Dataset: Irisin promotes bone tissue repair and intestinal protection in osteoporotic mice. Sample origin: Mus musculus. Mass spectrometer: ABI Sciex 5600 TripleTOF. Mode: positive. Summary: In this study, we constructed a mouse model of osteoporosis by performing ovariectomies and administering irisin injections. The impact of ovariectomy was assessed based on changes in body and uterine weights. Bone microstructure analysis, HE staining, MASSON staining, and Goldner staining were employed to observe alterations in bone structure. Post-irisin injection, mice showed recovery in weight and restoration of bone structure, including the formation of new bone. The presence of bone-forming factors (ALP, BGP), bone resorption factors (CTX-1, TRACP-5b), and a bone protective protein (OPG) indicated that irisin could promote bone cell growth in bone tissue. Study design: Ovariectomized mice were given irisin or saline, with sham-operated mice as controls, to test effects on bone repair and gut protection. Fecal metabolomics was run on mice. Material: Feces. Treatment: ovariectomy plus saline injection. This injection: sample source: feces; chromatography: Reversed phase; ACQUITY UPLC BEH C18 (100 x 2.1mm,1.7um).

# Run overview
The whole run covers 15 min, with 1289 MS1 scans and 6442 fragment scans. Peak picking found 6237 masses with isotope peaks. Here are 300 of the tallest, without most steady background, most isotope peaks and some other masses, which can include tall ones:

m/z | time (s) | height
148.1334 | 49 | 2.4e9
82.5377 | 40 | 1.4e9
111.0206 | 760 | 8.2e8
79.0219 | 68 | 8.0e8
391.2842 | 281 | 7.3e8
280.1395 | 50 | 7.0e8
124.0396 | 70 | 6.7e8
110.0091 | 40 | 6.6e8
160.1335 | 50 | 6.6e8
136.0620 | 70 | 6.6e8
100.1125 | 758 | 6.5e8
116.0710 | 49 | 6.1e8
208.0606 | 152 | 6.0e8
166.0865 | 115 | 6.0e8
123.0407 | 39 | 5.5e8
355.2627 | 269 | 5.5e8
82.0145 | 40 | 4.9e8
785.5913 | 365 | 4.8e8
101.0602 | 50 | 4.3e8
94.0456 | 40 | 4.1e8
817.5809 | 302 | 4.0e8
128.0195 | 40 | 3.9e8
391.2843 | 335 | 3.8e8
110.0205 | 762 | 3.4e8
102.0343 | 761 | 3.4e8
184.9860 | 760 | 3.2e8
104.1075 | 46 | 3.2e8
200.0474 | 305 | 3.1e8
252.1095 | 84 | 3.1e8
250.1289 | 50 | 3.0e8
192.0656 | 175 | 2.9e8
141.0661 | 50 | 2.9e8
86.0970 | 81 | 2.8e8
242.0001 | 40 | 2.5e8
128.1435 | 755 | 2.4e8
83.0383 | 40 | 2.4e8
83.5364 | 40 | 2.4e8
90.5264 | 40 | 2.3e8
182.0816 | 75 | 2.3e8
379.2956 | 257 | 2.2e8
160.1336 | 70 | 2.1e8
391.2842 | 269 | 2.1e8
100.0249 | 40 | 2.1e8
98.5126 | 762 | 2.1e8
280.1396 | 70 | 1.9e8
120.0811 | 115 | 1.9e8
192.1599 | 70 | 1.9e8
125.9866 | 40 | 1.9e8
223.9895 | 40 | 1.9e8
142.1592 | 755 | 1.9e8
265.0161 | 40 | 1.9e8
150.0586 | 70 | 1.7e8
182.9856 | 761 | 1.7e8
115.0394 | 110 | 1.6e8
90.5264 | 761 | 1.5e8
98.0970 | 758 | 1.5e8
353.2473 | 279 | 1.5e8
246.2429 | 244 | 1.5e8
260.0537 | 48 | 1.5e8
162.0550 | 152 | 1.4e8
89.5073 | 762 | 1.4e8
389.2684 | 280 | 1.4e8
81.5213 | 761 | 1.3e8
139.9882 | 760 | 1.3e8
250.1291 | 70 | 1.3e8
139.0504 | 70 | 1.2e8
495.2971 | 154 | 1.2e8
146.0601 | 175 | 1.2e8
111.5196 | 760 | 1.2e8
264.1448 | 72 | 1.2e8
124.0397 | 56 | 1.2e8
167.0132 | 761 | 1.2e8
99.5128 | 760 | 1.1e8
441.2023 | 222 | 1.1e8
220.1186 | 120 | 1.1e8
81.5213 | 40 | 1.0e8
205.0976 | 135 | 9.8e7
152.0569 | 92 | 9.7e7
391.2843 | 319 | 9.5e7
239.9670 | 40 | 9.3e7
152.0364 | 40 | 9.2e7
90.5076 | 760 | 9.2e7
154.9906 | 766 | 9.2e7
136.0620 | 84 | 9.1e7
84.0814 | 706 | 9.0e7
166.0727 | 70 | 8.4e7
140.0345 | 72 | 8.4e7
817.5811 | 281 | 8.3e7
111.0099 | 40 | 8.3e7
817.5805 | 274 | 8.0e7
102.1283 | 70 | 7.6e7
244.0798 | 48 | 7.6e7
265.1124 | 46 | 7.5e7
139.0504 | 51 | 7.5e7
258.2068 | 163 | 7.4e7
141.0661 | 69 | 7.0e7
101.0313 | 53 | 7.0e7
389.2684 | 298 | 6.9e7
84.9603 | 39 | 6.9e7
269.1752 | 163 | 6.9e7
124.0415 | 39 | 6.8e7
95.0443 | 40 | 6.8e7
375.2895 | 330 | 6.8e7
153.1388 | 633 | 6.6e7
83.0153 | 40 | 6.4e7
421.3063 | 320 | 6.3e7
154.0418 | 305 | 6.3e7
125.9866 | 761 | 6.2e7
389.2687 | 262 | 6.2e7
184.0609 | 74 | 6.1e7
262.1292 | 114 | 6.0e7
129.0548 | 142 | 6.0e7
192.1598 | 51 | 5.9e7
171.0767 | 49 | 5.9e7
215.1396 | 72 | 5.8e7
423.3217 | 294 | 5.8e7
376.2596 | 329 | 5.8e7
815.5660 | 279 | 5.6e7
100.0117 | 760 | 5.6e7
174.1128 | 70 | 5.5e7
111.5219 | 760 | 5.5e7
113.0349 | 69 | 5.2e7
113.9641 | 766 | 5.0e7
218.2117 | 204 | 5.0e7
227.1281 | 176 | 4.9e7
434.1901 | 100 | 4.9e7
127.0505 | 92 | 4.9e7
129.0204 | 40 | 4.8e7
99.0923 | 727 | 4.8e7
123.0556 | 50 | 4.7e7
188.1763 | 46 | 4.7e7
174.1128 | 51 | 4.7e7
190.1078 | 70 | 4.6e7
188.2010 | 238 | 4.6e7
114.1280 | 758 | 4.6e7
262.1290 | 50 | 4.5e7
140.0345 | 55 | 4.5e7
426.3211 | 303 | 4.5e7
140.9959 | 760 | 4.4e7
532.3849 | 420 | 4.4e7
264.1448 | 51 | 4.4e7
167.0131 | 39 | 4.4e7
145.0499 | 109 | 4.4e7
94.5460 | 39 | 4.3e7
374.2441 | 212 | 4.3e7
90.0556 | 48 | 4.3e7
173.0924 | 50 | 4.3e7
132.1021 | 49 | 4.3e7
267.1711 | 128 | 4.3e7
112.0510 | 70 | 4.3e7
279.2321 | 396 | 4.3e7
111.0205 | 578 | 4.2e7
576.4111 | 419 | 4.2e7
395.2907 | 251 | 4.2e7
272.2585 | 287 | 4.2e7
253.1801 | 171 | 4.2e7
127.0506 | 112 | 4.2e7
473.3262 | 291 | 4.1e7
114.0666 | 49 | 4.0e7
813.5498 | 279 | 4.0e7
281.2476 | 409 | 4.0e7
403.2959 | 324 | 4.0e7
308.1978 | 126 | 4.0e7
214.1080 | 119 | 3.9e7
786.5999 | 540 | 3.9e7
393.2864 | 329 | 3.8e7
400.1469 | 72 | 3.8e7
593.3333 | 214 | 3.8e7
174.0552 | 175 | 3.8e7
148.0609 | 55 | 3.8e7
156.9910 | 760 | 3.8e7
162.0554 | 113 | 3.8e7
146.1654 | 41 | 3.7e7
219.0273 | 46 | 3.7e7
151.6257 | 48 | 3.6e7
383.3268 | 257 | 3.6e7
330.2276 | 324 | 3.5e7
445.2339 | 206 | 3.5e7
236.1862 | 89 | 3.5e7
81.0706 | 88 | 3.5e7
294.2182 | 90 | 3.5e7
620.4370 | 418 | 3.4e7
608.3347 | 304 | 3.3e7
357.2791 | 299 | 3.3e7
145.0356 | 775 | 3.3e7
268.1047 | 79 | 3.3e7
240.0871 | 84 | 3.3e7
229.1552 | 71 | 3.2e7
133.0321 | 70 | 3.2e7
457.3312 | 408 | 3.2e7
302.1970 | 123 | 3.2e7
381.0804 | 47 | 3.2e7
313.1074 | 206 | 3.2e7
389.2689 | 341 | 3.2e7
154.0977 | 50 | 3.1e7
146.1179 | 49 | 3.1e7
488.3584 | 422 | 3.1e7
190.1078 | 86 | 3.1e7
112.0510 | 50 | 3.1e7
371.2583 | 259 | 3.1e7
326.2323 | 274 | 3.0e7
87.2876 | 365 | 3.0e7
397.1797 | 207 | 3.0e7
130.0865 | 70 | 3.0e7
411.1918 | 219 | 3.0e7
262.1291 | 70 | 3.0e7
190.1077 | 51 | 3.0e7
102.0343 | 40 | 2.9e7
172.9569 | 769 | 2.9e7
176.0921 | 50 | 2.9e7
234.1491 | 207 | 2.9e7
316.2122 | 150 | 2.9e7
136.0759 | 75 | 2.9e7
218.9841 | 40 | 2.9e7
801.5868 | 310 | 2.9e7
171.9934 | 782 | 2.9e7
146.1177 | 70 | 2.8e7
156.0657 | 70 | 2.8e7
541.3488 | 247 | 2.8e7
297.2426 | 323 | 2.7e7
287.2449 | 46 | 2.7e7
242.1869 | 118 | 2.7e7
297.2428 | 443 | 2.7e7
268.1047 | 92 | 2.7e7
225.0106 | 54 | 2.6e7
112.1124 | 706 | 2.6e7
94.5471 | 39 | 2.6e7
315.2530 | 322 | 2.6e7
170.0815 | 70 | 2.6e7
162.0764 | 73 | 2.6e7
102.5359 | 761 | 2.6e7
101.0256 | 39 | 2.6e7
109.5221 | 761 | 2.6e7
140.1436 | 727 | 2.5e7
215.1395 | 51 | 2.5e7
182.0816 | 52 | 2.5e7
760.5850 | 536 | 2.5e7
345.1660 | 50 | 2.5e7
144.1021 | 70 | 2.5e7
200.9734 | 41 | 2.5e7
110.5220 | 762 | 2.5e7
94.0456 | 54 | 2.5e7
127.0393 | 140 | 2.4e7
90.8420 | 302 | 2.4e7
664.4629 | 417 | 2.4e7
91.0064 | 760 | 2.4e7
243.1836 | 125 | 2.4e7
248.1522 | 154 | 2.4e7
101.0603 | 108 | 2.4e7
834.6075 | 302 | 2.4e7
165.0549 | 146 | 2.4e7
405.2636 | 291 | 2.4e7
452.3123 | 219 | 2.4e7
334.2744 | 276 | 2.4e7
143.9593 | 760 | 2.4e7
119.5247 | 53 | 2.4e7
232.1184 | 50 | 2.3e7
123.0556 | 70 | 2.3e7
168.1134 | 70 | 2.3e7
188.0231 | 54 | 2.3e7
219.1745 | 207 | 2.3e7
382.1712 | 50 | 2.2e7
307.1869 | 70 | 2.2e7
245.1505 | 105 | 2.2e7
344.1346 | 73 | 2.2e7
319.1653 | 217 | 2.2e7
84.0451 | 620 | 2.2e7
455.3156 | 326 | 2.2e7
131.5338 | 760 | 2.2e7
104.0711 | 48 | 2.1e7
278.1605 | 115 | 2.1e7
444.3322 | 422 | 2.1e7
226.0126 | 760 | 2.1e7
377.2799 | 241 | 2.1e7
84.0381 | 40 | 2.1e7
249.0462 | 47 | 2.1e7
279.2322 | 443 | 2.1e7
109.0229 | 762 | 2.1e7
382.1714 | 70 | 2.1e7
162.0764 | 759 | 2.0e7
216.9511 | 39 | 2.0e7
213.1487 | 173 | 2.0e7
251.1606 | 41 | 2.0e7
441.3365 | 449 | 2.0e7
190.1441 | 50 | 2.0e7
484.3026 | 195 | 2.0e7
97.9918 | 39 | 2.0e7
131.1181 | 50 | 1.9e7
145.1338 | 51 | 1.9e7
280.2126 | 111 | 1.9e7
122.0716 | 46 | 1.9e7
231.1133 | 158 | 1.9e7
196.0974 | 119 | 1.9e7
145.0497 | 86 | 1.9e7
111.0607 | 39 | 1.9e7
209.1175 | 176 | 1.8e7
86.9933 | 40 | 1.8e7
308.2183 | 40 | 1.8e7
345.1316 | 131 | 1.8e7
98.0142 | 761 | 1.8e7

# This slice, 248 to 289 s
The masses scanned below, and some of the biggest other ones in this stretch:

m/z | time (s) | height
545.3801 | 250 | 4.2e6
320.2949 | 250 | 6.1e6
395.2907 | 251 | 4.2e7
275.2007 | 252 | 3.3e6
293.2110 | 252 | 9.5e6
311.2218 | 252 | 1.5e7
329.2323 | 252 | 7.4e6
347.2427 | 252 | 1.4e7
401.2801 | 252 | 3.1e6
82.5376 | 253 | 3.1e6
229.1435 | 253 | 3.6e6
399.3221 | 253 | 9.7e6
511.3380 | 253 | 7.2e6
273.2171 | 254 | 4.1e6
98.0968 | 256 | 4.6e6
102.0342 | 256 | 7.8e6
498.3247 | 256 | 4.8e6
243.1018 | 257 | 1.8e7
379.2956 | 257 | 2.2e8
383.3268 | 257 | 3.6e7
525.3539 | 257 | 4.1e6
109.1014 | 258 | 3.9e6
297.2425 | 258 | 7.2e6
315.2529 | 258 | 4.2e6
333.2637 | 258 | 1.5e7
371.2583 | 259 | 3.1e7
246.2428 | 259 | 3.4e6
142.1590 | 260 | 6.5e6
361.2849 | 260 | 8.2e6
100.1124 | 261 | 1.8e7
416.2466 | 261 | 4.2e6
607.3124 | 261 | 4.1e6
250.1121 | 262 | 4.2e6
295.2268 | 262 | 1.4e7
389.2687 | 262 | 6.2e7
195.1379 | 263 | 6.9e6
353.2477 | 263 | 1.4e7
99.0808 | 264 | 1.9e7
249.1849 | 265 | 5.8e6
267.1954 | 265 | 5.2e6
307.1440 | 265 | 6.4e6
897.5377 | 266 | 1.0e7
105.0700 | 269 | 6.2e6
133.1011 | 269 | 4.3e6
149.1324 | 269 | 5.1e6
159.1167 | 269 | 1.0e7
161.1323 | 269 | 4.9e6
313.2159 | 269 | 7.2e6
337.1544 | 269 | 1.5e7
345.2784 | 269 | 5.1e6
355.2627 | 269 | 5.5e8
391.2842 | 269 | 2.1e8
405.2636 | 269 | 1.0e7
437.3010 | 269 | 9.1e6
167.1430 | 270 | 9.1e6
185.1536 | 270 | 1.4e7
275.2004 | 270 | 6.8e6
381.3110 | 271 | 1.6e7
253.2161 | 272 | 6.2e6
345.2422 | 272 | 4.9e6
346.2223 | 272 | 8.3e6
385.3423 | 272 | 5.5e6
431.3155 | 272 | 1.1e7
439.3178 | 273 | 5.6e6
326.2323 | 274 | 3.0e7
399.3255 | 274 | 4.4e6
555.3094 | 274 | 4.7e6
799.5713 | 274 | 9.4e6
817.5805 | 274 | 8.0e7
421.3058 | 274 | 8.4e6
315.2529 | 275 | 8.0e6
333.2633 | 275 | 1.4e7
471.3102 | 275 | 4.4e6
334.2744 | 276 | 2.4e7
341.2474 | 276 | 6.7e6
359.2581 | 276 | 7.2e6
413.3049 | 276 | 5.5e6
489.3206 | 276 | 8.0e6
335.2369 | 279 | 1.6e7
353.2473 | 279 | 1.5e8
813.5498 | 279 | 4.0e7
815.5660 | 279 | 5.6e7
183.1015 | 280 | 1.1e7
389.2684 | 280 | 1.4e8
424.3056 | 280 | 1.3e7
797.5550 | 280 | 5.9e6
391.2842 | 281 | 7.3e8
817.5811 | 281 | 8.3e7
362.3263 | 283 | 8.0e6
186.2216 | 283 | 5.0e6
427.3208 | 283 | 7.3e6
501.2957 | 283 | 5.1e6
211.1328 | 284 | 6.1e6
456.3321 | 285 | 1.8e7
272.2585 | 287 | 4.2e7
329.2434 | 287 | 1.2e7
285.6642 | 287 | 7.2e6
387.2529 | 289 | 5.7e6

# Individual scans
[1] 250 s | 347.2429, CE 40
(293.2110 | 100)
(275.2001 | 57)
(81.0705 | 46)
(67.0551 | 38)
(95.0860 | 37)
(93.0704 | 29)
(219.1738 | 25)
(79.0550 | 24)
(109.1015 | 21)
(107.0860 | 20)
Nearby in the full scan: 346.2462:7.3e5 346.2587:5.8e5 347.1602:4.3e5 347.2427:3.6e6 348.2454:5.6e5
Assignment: Ion C18H35O6+, likely [M+H]+ of C18H34O6; structure open. Confidence 0.96. Class: Fatty Acyls.
Peak formulas, by exact mass: 67.0551 C5H7+ | 79.0550 C6H7+ | 81.0705 C6H9+ | 93.0704 C7H9+ | 95.0860 C7H11+ | 107.0860 C8H11+ | 109.1015 C8H13+ | 293.2110 C18H29O3+ (3 H2O lost)

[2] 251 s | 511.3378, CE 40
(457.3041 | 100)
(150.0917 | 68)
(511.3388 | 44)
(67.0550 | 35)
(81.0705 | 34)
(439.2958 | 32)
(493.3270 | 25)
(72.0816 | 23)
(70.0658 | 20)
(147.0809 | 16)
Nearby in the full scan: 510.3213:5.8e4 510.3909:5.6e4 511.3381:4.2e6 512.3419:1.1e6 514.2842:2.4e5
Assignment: Ion C27H47N2O7+, likely [M+H]+ of C27H46N2O7; structure open. Confidence 0.74.
Peak formulas, by exact mass: 67.0550 C5H7+ | 70.0658 C4H8N+ | 72.0816 C4H10N+ | 81.0705 C6H9+ | 147.0809 C10H11O+ | 150.0917 C9H12NO+ | 439.2958 C27H39N2O3+ | 457.3041 C24H43NO7+• | 493.3270 C27H45N2O6+ (H2O lost) | 511.3388 precursor

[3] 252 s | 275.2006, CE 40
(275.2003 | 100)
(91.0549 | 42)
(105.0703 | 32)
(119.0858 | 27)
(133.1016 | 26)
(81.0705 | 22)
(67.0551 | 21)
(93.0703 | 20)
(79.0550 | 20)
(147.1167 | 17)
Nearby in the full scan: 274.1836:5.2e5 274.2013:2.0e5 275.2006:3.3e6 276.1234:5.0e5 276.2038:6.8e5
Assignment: The ion is C18H27O2+. Confidence 1.00. Class: Fatty Acyls.
Peak formulas, by exact mass: 67.0551 C5H7+ | 79.0550 C6H7+ (C12H20O2 lost) | 81.0705 C6H9+ (C12H18O2 lost) | 91.0549 C7H7+ (C11H20O2 lost) | 93.0703 C7H9+ (C11H18O2 lost) | 105.0703 C8H9+ (C10H18O2 lost) | 119.0858 C9H11+ (C9H16O2 lost) | 133.1016 C10H13+ (C8H14O2 lost) | 147.1167 C11H15+ (C7H12O2 lost) | 275.2003 precursor

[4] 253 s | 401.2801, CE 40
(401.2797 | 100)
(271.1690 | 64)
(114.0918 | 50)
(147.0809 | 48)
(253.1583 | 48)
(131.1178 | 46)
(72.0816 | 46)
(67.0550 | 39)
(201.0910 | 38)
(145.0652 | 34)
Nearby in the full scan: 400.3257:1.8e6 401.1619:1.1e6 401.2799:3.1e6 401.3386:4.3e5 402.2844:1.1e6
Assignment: Low-mass fragments fit 114.0918 C6H12NO+, 72.0816 C4H10N+, 67.0550 C5H7+.

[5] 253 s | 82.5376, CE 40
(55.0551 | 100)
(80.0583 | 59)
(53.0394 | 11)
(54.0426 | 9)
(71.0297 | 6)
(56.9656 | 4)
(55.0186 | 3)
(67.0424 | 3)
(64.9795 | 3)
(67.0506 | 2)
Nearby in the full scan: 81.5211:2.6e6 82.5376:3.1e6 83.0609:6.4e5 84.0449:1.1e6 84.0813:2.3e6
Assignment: No confident match or formula.

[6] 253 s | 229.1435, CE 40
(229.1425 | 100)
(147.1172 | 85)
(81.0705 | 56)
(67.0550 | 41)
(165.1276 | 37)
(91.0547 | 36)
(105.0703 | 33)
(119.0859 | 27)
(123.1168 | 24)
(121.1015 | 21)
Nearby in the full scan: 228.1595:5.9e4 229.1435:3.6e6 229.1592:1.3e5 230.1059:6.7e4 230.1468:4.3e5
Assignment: Losses from the precursor: CH2O2 + H2O to 165.1276. Low-mass fragments fit 123.1168 C9H15+, 121.1015 C9H13+, 81.0705 C6H9+, 67.0550 C5H7+.

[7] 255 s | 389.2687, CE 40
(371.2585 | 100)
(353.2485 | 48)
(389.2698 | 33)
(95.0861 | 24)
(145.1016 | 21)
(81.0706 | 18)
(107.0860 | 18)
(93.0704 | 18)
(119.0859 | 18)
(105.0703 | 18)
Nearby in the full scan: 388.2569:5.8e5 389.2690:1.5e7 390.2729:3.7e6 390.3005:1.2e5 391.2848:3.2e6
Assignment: The ion is C24H37O4+. Confidence 0.99. Class: Steroids and steroid derivatives.
Peak formulas, by exact mass: 81.0706 C6H9+ | 93.0704 C7H9+ | 95.0861 C7H11+ | 105.0703 C8H9+ | 107.0860 C8H11+ | 119.0859 C9H11+ | 145.1016 C11H13+ | 353.2485 C24H33O2+ (2 H2O lost) | 371.2585 C24H35O3+ (H2O lost) | 389.2698 precursor

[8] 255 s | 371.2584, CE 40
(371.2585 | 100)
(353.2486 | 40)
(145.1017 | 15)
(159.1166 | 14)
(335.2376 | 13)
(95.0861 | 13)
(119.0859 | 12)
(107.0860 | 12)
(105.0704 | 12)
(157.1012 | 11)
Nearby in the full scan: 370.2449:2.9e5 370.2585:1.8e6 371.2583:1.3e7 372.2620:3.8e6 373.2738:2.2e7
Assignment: The ion is C24H35O3+. Confidence 1.00. Class: Steroids and steroid derivatives. Possibly formed in the source.
Peak formulas, by exact mass: 95.0861 C7H11+ | 105.0704 C8H9+ | 107.0860 C8H11+ | 119.0859 C9H11+ | 145.1017 C11H13+ | 157.1012 C12H13+ | 159.1166 C12H15+ | 335.2376 C24H31O+ (2 H2O lost) | 353.2486 C24H33O2+ (H2O lost) | 371.2585 precursor

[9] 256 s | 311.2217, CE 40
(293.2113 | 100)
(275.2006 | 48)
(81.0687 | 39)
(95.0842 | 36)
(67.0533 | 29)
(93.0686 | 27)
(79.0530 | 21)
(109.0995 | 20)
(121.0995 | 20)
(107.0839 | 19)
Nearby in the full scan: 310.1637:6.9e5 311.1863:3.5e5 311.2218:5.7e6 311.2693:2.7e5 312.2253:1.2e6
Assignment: Elutes with scan 1, and the two masses fit one molecule, C18H34O6, as [M+H]+ there and [M+H-2H2O]+ here. The ion is then C18H31O4+.

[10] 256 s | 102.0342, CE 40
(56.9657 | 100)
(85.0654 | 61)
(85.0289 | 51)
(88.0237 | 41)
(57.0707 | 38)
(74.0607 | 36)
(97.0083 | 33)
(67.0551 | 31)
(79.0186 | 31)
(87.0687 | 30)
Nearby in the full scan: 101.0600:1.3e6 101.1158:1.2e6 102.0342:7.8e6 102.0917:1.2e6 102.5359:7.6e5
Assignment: No confident match or formula.

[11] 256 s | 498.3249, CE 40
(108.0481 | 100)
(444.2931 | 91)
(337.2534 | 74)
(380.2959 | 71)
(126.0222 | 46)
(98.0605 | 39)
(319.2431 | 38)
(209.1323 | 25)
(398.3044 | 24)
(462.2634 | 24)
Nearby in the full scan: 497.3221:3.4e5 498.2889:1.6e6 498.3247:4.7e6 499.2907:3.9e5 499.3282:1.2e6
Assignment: [M+H]+ of C27H47NO5S; best candidate, uncertain: CC(CCC(=O)NCCS(C)=O)C1CCC2C3C(O)CC4CC(O)CCC4(C)C3CC(O)C12C. Confidence 0.58. Class: Steroids and steroid derivatives.
Peak formulas, by exact mass: 98.0605 C5H8NO+ | 108.0481 C3H10NOS+ | 126.0222 C2H8NO3S+ | 209.1323 C16H17+ | 319.2431 C24H31+ | 337.2534 C24H33O+ | 380.2959 C26H38NO+ | 444.2931 C27H42NO2S+ (3 H2O lost)
Chance of each structure for C27H47NO5S [M+H]+: CC(CCC(=O)NCCS(C)=O)C1CCC2C3C(O)CC4CC(O)CCC4(C)C3CC(O)C12C 58% | other 42%

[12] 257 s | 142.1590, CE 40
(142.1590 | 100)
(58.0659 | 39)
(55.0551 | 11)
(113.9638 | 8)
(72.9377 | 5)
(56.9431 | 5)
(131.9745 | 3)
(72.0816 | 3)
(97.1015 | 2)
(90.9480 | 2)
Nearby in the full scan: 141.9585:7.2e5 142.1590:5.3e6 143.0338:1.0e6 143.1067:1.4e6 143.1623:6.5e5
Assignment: The ion is C9H20N+. Confidence 0.98.
Peak formulas, by exact mass: 55.0551 C4H7+ (C5H13N lost) | 58.0659 C3H8N+ (C6H12 lost) | 72.0816 C4H10N+ (C5H10 lost) | 97.1015 C7H13+ (C2H7N lost) | 142.1590 precursor

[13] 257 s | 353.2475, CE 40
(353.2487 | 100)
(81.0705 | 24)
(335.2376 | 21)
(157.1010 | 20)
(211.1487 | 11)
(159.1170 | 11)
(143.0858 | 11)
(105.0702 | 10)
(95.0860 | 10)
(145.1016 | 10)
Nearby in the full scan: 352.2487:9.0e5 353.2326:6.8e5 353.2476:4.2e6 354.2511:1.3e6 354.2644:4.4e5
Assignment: Elutes with scan 7, which has this ion among its fragments, so it may be a piece formed before the scan. Going by this scan only: The ion is C24H33O2+. Confidence 0.99. Class: Steroids and steroid derivatives. Possibly formed in the source.
Peak formulas, by exact mass: 81.0705 C6H9+ | 95.0860 C7H11+ | 105.0702 C8H9+ | 143.0858 C11H11+ | 145.1016 C11H13+ | 157.1010 C12H13+ (C12H20O2 lost) | 159.1170 C12H15+ (C12H18O2 lost) | 211.1487 C16H19+ (C8H14O2 lost) | 335.2376 C24H31O+ (H2O lost) | 353.2487 precursor

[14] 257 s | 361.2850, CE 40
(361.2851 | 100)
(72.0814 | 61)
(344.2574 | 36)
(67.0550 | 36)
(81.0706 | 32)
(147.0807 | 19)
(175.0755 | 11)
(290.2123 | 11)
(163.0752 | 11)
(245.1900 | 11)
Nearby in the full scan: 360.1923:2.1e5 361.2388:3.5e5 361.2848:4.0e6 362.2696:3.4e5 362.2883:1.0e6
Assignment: Best ion formula, uncertain: C22H37N2O2+. Confidence 0.52.
Peak formulas, by exact mass: 67.0550 C5H7+ | 72.0814 C4H10N+ | 81.0706 C6H9+ | 147.0807 C10H11O+ | 163.0752 C10H11O2+ (C12H26N2 lost) | 175.0755 C11H11O2+ (C11H26N2 lost) | 245.1900 C17H25O+ (C5H12N2O lost) | 290.2123 C18H28NO2+ (C4H9N lost) | 361.2851 precursor

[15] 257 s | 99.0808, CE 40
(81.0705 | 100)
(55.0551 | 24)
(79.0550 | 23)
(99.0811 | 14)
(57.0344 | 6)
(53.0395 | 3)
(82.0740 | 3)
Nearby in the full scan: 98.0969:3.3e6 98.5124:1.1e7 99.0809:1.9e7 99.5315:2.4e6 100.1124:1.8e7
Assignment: The ion is C6H11O+. Confidence 1.00.
Peak formulas, by exact mass: 55.0551 C4H7+ (C2H4O lost) | 57.0344 C3H5O+ (C3H6 lost) | 81.0705 C6H9+ (H2O lost) | 99.0811 precursor

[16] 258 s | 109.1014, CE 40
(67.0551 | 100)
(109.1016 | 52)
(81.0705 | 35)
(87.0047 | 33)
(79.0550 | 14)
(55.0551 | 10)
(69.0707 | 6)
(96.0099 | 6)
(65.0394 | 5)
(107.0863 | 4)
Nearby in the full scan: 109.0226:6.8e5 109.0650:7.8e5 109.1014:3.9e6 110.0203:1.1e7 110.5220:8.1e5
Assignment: The ion is C8H13+. Confidence 1.00.
Peak formulas, by exact mass: 55.0551 C4H7+ (C4H6 lost) | 65.0394 C5H5+ (C3H8 lost) | 67.0551 C5H7+ (C3H6 lost) | 69.0707 C5H9+ (C3H4 lost) | 79.0550 C6H7+ (C2H6 lost) | 81.0705 C6H9+ (C2H4 lost) | 109.1016 precursor

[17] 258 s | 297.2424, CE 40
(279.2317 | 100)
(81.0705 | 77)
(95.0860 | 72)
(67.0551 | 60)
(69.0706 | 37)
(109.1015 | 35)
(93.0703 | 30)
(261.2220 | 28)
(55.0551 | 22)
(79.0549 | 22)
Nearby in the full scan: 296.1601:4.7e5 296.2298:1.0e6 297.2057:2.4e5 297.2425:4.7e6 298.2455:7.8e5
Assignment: The ion is C18H33O3+. Confidence 1.00.
Peak formulas, by exact mass: 55.0551 C4H7+ | 67.0551 C5H7+ | 69.0706 C5H9+ | 79.0549 C6H7+ | 81.0705 C6H9+ | 93.0703 C7H9+ | 95.0860 C7H11+ | 109.1015 C8H13+ (C10H20O3 lost) | 261.2220 C18H29O+ (2 H2O lost) | 279.2317 C18H31O2+ (H2O lost)

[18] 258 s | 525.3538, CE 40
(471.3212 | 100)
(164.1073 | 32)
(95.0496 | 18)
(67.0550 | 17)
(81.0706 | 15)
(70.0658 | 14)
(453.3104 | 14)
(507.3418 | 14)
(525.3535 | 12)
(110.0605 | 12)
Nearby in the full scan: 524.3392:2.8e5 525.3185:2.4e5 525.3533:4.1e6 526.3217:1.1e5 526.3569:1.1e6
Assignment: Best ion formula, uncertain: C28H49N2O7+. This ion alone may not settle the call. Confidence 0.71.
Peak formulas, by exact mass: 67.0550 C5H7+ | 70.0658 C4H8N+ | 81.0706 C6H9+ | 95.0496 C6H7O+ | 110.0605 C6H8NO+ | 164.1073 C10H14NO+ | 453.3104 C25H43NO6+• | 525.3535 precursor

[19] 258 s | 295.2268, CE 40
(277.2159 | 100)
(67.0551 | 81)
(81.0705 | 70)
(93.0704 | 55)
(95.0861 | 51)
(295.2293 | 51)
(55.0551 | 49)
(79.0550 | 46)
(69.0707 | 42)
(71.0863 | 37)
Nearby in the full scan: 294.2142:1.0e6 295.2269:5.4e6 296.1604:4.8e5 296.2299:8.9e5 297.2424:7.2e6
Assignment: The ion is C18H31O3+. Confidence 1.00.
Peak formulas, by exact mass: 55.0551 C4H7+ | 67.0551 C5H7+ | 69.0707 C5H9+ | 71.0863 C5H11+ | 79.0550 C6H7+ | 81.0705 C6H9+ | 93.0704 C7H9+ | 95.0861 C7H11+ | 277.2159 C18H29O2+ (H2O lost) | 295.2293 precursor

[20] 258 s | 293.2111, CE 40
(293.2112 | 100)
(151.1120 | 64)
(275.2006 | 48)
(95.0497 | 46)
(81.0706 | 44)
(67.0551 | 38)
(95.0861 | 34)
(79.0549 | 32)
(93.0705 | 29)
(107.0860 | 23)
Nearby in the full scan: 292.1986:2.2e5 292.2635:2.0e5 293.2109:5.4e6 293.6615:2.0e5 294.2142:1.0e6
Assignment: The ion is C18H29O3+. Possibly formed in the source. Confidence 1.00.
Peak formulas, by exact mass: 67.0551 C5H7+ | 79.0549 C6H7+ | 81.0706 C6H9+ | 93.0705 C7H9+ | 95.0497 C6H7O+ (C12H22O2 lost) | 95.0861 C7H11+ (C11H18O3 lost) | 107.0860 C8H11+ (C10H18O3 lost) | 151.1120 C10H15O+ (C8H14O2 lost) | 275.2006 C18H27O2+ (H2O lost) | 293.2112 precursor

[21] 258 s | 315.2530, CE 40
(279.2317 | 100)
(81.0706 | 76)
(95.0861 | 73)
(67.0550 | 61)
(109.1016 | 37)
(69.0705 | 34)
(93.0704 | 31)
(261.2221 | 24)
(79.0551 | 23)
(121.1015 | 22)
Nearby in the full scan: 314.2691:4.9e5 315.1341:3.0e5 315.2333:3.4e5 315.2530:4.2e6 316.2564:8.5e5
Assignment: Losses from the precursor: 2 H2O to 279.2317, 3 H2O to 261.2221. Low-mass fragments fit 109.1016 C8H13+, 95.0861 C7H11+, 93.0704 C7H9+, 81.0706 C6H9+, 79.0551 C6H7+, 69.0705 C5H9+, 67.0550 C5H7+.

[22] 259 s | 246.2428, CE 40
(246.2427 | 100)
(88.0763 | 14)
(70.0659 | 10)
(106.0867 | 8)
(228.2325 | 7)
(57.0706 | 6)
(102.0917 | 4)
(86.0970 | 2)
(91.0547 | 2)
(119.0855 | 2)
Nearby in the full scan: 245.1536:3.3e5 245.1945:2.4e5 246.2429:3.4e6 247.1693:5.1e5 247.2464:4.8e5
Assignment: The ion is C14H32NO2+. Confidence 1.00.
Peak formulas, by exact mass: 57.0706 C4H9+ (C10H23NO2 lost) | 228.2325 C14H30NO+ (H2O lost) | 246.2427 precursor

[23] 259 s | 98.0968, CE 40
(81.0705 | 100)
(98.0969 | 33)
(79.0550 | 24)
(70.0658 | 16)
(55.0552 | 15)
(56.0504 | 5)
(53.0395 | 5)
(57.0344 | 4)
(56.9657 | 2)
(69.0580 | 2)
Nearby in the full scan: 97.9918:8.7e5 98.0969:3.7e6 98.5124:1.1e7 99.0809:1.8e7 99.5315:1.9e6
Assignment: Ion C6H12N+, likely [M+H]+ of C6H11N; structure open. Confidence 0.70. The spectrum may be mixed.
Peak formulas, by exact mass: 53.0395 C4H5+ (C2H7N lost) | 55.0552 C4H7+ (C2H5N lost) | 56.0504 C3H6N+ (C3H6 lost) | 70.0658 C4H8N+ (C2H4 lost) | 81.0705 C6H9+ (NH3 lost) | 98.0969 precursor

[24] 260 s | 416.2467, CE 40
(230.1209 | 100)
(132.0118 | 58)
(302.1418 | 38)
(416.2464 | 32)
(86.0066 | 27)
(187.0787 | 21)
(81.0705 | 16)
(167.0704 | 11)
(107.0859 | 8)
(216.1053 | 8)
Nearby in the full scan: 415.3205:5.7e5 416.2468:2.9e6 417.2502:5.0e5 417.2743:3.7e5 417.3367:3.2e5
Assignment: Formula candidates: C21H38NO5S+ 0.89. The first would be C21H37NO5S as [M+H]+. If C21H38NO5S+: assigned ions: 302.1418 C14H24NO4S+, 230.1209 C11H20NO2S+, 216.1053 C10H18NO2S+, 187.0787 C9H15O2S+, 167.0704 C9H11O3+, 132.0118 C4H6NO2S+, 107.0859 C8H11+, 86.0066 C3H4NS+, 81.0705 C6H9+.

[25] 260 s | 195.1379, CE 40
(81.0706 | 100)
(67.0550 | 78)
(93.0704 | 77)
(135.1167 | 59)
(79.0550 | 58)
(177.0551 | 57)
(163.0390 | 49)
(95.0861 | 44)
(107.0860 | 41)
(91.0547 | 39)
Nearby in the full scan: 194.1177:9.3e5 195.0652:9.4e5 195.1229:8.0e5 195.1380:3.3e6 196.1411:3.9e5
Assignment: The ion is C12H19O2+. Confidence 1.00.
Peak formulas, by exact mass: 67.0550 C5H7+ (C7H12O2 lost) | 79.0550 C6H7+ (C6H12O2 lost) | 81.0706 C6H9+ (C6H10O2 lost) | 91.0547 C7H7+ (C5H12O2 lost) | 93.0704 C7H9+ (C5H10O2 lost) | 95.0861 C7H11+ (C5H8O2 lost) | 107.0860 C8H11+ (C4H8O2 lost) | 135.1167 C10H15+ (C2H4O2 lost)

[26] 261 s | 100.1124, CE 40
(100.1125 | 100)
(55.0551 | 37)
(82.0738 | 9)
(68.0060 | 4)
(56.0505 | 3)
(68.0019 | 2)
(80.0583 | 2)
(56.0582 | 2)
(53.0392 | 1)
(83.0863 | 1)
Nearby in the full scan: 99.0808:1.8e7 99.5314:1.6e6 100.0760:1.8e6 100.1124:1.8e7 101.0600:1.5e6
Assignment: The ion is C6H14N+. Confidence 1.00.
Peak formulas, by exact mass: 55.0551 C4H7+ (C2H7N lost) | 56.0505 C3H6N+ (C3H8 lost) | 100.1125 precursor

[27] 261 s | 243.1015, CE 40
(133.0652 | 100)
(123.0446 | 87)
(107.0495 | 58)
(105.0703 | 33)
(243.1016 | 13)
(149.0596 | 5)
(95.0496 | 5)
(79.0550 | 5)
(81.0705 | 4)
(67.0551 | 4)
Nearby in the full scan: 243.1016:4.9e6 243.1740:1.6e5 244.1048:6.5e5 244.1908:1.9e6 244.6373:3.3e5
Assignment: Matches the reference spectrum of Equol. Formula C15H14O3, ion [M+H]+, structure Oc1ccc(C2COc3cc(O)ccc3C2)cc1. Compound class: Phenylpropanoids and polyketides > Isoflavonoids.
Peak formulas, by exact mass: 79.0550 C6H7+ (C9H8O3 lost) | 95.0496 C6H7O+ (C9H8O2 lost) | 105.0703 C8H9+ (C7H6O3 lost) | 107.0495 C7H7O+ hydroxybenzyl | 123.0446 C7H7O2+ (C8H8O lost) | 133.0652 C9H9O+ (C6H6O2 lost) | 149.0596 C9H9O2+ (C6H6O lost) | 243.1016 precursor

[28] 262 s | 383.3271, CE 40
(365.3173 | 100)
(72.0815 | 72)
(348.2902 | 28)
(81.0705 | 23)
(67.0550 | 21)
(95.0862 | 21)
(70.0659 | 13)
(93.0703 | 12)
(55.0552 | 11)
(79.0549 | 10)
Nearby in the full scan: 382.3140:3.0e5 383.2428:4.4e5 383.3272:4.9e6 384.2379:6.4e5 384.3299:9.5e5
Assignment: Ion C22H43N2O3+, likely [M+H]+ of C22H42N2O3; structure open. Confidence 0.98.
Peak formulas, by exact mass: 55.0552 C4H7+ | 67.0550 C5H7+ | 70.0659 C4H8N+ | 72.0815 C4H10N+ | 79.0549 C6H7+ | 81.0705 C6H9+ | 93.0703 C7H9+ | 95.0862 C7H11+ | 348.2902 C22H38NO2+ (H2O + NH3 lost) | 365.3173 C22H41N2O2+ (H2O lost)

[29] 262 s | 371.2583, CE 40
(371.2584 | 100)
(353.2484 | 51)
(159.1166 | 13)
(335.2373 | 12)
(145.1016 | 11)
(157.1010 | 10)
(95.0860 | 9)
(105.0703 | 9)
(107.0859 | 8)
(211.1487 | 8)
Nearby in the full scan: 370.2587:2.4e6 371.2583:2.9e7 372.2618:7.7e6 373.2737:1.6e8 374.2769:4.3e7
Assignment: The ion is C24H35O3+. Confidence 1.00. Class: Steroids and steroid derivatives. Possibly formed in the source.
Peak formulas, by exact mass: 95.0860 C7H11+ | 105.0703 C8H9+ | 107.0859 C8H11+ | 145.1016 C11H13+ | 157.1010 C12H13+ | 159.1166 C12H15+ | 211.1487 C16H19+ (C8H16O3 lost) | 335.2373 C24H31O+ (2 H2O lost) | 353.2484 C24H33O2+ (H2O lost) | 371.2584 precursor

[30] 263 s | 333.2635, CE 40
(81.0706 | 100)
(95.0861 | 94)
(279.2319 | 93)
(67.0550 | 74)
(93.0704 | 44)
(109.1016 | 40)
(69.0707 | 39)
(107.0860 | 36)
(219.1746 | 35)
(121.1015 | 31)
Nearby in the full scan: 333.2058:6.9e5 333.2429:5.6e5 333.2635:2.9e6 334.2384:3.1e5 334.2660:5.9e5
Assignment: Ion C18H37O5+, likely [M+H]+ of C18H36O5; structure open. Confidence 0.95. Class: Fatty Acyls.
Peak formulas, by exact mass: 67.0550 C5H7+ | 69.0707 C5H9+ | 81.0706 C6H9+ | 93.0704 C7H9+ | 95.0861 C7H11+ | 107.0860 C8H11+ | 109.1016 C8H13+ | 121.1015 C9H13+ | 219.1746 C15H23O+ | 279.2319 C18H31O2+ (3 H2O lost)
Chance of each structure for C18H36O5 [M+H]+: CCCCCC(O)C(O)CC(O)CCCCCCCCC(=O)O (in silico) 5% | 9,10,13-trihydroxystearic acid, CCCCCC(O)CCC(O)C(O)CCCCCCCC(=O)O 4% | 9,12,13-trihydroxyoctadecanoic acid, CCCCCC(O)C(O)CCC(O)CCCCCCCC(=O)O (in silico) 3% | other 88%

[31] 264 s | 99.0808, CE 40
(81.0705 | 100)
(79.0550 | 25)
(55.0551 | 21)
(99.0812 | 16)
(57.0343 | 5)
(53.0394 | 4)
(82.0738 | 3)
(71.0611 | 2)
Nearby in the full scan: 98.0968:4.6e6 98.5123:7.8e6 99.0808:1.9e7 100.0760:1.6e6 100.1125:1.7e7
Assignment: The ion is C6H11O+. Confidence 1.00.
Peak formulas, by exact mass: 55.0551 C4H7+ (C2H4O lost) | 57.0343 C3H5O+ (C3H6 lost) | 81.0705 C6H9+ (H2O lost) | 99.0812 precursor

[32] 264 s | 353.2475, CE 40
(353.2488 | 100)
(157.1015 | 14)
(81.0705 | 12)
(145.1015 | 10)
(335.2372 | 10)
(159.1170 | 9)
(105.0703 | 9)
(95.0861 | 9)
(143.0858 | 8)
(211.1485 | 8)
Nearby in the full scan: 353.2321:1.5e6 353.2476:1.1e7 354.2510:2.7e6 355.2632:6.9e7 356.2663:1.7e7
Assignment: Comes out with scan 7, whose fragments include this mass, so it may be a piece broken off in the ion source. Going by this scan only: The ion is C24H33O2+. Confidence 0.99. Class: Steroids and steroid derivatives. Possibly formed in the source.
Peak formulas, by exact mass: 81.0705 C6H9+ | 95.0861 C7H11+ | 105.0703 C8H9+ | 143.0858 C11H11+ | 145.1015 C11H13+ | 157.1015 C12H13+ (C12H20O2 lost) | 159.1170 C12H15+ (C12H18O2 lost) | 211.1485 C16H19+ (C8H14O2 lost) | 335.2372 C24H31O+ (H2O lost) | 353.2488 precursor

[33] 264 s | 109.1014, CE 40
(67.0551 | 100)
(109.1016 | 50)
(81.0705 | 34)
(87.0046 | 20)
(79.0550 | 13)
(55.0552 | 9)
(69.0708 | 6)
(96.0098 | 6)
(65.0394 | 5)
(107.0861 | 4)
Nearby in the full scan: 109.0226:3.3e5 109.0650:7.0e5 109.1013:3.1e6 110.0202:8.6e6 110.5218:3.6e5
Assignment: The ion is C8H13+. Confidence 1.00.
Peak formulas, by exact mass: 55.0552 C4H7+ (C4H6 lost) | 65.0394 C5H5+ (C3H8 lost) | 67.0551 C5H7+ (C3H6 lost) | 69.0708 C5H9+ (C3H4 lost) | 79.0550 C6H7+ (C2H6 lost) | 81.0705 C6H9+ (C2H4 lost) | 109.1016 precursor

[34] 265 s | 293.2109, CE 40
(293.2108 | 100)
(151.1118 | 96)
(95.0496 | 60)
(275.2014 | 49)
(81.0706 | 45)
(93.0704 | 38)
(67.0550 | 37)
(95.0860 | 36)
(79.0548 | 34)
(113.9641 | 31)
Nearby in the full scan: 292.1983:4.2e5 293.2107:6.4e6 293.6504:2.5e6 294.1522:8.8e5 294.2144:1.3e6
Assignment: The ion is C18H29O3+. Confidence 1.00.
Peak formulas, by exact mass: 67.0550 C5H7+ | 79.0548 C6H7+ | 81.0706 C6H9+ | 93.0704 C7H9+ | 95.0496 C6H7O+ (C12H22O2 lost) | 95.0860 C7H11+ (C11H18O3 lost) | 151.1118 C10H15O+ (C8H14O2 lost) | 275.2014 C18H27O2+ (H2O lost) | 293.2108 precursor

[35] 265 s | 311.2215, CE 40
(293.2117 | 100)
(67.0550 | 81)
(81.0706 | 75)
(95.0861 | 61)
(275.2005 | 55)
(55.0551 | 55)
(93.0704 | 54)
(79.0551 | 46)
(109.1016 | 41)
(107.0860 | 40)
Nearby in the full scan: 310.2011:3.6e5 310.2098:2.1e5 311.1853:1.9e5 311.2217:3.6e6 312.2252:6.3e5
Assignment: This mass peaks at the same time as that of scan 1, and the two masses fit one molecule, C18H34O6, as [M+H]+ there and [M+H-2H2O]+ here. The ion is then C18H31O4+.
Peak formulas, by exact mass: 55.0551 C4H7+ | 67.0550 C5H7+ | 79.0551 C6H7+ | 81.0706 C6H9+ | 93.0704 C7H9+ | 95.0861 C7H11+ | 107.0860 C8H11+ | 109.1016 C8H13+ | 275.2005 C18H27O2+ (2 H2O lost) | 293.2117 C18H29O3+ (H2O lost)

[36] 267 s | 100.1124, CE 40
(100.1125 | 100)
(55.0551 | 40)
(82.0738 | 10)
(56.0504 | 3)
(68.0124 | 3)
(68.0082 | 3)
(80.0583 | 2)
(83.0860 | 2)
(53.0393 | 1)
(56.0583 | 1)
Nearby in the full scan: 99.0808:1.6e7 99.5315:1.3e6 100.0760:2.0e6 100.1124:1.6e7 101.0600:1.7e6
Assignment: The ion is C6H14N+. Confidence 1.00.
Peak formulas, by exact mass: 55.0551 C4H7+ (C2H7N lost) | 56.0504 C3H6N+ (C3H8 lost) | 83.0860 C6H11+ (NH3 lost) | 100.1125 precursor

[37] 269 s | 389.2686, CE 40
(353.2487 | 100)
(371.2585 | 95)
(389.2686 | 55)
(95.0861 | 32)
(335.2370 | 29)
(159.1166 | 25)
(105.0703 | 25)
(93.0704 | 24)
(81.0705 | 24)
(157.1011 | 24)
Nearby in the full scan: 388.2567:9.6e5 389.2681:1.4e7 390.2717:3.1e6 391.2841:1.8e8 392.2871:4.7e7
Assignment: The ion is C24H37O4+. Confidence 0.97. Class: Steroids and steroid derivatives.
Peak formulas, by exact mass: 81.0705 C6H9+ | 93.0704 C7H9+ | 95.0861 C7H11+ | 105.0703 C8H9+ | 157.1011 C12H13+ | 159.1166 C12H15+ | 335.2370 C24H31O+ (3 H2O lost) | 353.2487 C24H33O2+ (2 H2O lost) | 371.2585 C24H35O3+ (H2O lost) | 389.2686 precursor

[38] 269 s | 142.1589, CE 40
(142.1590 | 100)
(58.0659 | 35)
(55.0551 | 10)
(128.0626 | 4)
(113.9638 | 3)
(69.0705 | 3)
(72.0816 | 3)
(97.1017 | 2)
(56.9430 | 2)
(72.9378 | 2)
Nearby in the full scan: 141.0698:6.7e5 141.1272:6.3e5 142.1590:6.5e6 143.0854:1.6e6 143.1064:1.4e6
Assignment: The ion is C9H20N+. Confidence 0.99.
Peak formulas, by exact mass: 55.0551 C4H7+ (C5H13N lost) | 58.0659 C3H8N+ (C6H12 lost) | 69.0705 C5H9+ (C4H11N lost) | 72.0816 C4H10N+ (C5H10 lost) | 97.1017 C7H13+ (C2H7N lost) | 142.1590 precursor

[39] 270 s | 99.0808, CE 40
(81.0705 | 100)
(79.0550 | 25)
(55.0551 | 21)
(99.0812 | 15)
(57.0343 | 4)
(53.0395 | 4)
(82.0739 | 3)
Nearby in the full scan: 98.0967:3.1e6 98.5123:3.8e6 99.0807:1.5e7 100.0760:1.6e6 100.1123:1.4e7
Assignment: The ion is C6H11O+. Confidence 1.00.
Peak formulas, by exact mass: 53.0395 C4H5+ (C2H6O lost) | 55.0551 C4H7+ (C2H4O lost) | 57.0343 C3H5O+ (C3H6 lost) | 81.0705 C6H9+ (H2O lost) | 99.0812 precursor

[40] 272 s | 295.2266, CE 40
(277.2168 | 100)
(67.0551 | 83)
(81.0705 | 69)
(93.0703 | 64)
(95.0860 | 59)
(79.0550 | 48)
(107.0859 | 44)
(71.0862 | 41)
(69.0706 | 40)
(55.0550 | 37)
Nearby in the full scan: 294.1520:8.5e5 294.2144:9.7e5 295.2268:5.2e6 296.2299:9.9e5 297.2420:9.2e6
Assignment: The ion is C18H31O3+. Confidence 1.00.
Peak formulas, by exact mass: 55.0550 C4H7+ | 67.0551 C5H7+ | 69.0706 C5H9+ | 71.0862 C5H11+ | 79.0550 C6H7+ | 81.0705 C6H9+ | 93.0703 C7H9+ | 95.0860 C7H11+ | 107.0859 C8H11+ (C10H20O3 lost) | 277.2168 C18H29O2+ (H2O lost)

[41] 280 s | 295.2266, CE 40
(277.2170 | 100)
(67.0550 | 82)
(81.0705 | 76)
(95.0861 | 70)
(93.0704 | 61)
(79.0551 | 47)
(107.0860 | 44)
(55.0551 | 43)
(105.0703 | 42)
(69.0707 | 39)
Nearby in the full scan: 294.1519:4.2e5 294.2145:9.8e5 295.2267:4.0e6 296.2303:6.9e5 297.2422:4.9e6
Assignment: The ion is C18H31O3+. Confidence 1.00.
Peak formulas, by exact mass: 55.0551 C4H7+ | 67.0550 C5H7+ | 69.0707 C5H9+ | 79.0551 C6H7+ | 81.0705 C6H9+ | 93.0704 C7H9+ | 95.0861 C7H11+ | 105.0703 C8H9+ (C10H22O3 lost) | 107.0860 C8H11+ (C10H20O3 lost) | 277.2170 C18H29O2+ (H2O lost)

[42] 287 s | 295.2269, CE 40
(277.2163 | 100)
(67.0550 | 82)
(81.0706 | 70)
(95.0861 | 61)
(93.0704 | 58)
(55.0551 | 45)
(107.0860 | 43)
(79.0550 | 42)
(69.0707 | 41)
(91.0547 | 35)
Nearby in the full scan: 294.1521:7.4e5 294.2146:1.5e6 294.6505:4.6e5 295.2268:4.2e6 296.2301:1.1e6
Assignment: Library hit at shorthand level: FA 18:3;O | C18H30O3 | [M+H]+. Belongs to fatty acid.
Peak formulas, by exact mass: 55.0551 C4H7+ | 67.0550 C5H7+ | 69.0707 C5H9+ | 79.0550 C6H7+ | 81.0706 C6H9+ | 91.0547 C7H7+ | 93.0704 C7H9+ | 95.0861 C7H11+ | 107.0860 C8H11+ (C10H20O3 lost) | 277.2163 C18H29O2+ (H2O lost)

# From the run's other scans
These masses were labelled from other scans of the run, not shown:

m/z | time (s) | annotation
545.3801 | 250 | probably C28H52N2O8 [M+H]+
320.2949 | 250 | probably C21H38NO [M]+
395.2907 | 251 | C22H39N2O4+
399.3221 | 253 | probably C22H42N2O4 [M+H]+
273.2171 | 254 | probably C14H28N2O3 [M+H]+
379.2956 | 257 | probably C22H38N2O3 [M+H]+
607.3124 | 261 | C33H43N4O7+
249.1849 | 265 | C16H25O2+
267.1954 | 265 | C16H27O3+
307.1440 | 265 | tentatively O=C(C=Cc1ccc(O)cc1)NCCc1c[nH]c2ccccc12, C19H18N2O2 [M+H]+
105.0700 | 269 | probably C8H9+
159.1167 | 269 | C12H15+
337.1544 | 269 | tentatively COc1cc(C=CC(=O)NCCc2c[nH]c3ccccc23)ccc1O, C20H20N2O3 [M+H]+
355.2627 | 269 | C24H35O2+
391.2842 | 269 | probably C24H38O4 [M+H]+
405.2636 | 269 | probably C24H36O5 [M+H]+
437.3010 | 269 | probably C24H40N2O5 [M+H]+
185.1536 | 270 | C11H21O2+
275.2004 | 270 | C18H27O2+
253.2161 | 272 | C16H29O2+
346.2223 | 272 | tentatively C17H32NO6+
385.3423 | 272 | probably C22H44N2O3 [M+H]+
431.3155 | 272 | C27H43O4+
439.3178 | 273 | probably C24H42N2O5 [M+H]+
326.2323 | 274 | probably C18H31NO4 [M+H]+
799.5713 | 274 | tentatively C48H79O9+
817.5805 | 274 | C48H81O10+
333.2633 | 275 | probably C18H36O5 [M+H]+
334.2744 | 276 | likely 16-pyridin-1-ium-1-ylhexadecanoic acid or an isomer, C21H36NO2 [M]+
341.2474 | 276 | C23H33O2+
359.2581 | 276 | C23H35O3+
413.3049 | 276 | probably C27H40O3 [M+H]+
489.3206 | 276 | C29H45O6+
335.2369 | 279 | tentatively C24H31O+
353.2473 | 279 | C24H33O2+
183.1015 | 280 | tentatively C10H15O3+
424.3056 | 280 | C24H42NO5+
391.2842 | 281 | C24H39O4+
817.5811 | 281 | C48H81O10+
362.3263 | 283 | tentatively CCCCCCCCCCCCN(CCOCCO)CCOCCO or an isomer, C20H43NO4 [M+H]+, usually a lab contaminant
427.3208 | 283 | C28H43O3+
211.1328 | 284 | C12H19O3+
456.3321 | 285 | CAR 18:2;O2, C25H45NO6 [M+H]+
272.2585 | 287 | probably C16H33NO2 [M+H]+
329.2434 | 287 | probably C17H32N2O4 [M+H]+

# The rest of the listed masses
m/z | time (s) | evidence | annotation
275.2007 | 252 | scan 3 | C18H27O2+
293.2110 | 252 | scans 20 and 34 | C18H29O3+
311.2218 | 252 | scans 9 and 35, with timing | probably [M+H-2H2O]+ of the molecule that gives 347.2427 (C18H34O6)
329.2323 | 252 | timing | probably [M+H-H2O]+ of the molecule that gives 347.2427 (C18H34O6)
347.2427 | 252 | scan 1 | probably C18H34O6 [M+H]+
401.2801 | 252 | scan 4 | unknown
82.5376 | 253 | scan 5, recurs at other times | unknown (perhaps background, or a peak's tail)
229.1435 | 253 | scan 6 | unknown
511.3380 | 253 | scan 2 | probably C27H46N2O7 [M+H]+
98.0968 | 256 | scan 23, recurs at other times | probably C6H11N [M+H]+ (the spectrum may be mixed) (perhaps background, or a peak's tail)
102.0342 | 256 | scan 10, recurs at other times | unknown (perhaps background, or a peak's tail)
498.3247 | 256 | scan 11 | tentatively CC(CCC(=O)NCCS(C)=O)C1CCC2C3C(O)CC4CC(O)CCC4(C)C3CC(O)C12C, C27H47NO5S [M+H]+
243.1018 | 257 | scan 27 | putatively Equol, C15H14O3 [M+H]+
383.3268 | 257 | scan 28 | probably C22H42N2O3 [M+H]+
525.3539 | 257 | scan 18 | tentatively C28H49N2O7+
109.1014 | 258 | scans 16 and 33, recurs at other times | C8H13+ (perhaps background, or a peak's tail)
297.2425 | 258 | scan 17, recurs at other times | C18H33O3+ (perhaps background, or a peak's tail)
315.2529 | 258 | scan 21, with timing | probably [M+H-H2O]+ of the molecule that gives 333.2637 (C18H36O5)
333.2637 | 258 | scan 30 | probably C18H36O5 [M+H]+
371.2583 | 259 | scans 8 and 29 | C24H35O3+
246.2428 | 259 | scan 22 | C14H32NO2+
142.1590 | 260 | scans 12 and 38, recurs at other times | C9H20N+ (perhaps background, or a peak's tail)
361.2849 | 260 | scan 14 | tentatively C22H37N2O2+
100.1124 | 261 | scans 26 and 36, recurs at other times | C6H14N+ (perhaps background, or a peak's tail)
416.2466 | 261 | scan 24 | unknown
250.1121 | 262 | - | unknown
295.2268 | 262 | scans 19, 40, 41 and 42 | putatively FA 18:3;O, C18H30O3 [M+H]+
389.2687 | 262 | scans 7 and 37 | C24H37O4+
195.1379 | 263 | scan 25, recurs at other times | C12H19O2+ (perhaps background, or a peak's tail)
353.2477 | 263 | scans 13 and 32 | C24H33O2+
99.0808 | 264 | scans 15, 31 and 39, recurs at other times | C6H11O+ (perhaps background, or a peak's tail)
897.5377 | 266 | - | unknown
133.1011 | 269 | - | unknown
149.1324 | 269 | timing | probably [M+H-2H2O]+ of the molecule that gives 185.1536 (C11H20O2)
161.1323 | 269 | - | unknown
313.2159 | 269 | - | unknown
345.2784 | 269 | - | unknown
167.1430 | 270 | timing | probably [M+H-H2O]+ of the molecule that gives 185.1536 (C11H20O2)
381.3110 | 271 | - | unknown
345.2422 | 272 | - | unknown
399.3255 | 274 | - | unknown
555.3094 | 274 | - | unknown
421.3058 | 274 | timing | probably [M+H-H2O]+ of the molecule that gives 439.3178 (C24H42N2O5)
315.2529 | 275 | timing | probably [M+H-H2O]+ of the molecule that gives 333.2633 (C18H36O5)
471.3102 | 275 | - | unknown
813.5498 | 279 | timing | probably [2M+H]+ of the molecule that gives 424.3056 (C24H38O5)
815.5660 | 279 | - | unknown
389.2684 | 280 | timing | probably [M+H-H2O]+ of the molecule that gives 424.3056 (C24H38O5)
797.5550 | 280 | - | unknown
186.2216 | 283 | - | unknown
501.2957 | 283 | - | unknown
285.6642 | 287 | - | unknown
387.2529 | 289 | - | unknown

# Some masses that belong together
- At 252 s, 3 masses probably come from one molecule, C18H34O6: 347.2427 [M+H]+, 329.2323 [M+H-H2O]+ and 311.2218 [M+H-2H2O]+.
- At 258 s, 2 masses probably come from one molecule, C18H36O5: 333.2637 [M+H]+ and 315.2529 [M+H-H2O]+.
- At 270 s, 3 masses probably come from one molecule, C11H20O2: 185.1536 [M+H]+, 167.1430 [M+H-H2O]+ and 149.1324 [M+H-2H2O]+.
- At 273 s, 2 masses probably come from one molecule, C24H42N2O5: 439.3178 [M+H]+ and 421.3058 [M+H-H2O]+.
- At 275 s, 2 masses probably come from one molecule, C18H36O5: 333.2633 [M+H]+ and 315.2529 [M+H-H2O]+.
- At 280 s, 3 masses probably come from one molecule, C24H38O5: 424.3056 [M+NH4]+, 389.2684 [M+H-H2O]+ and 813.5498 [2M+H]+.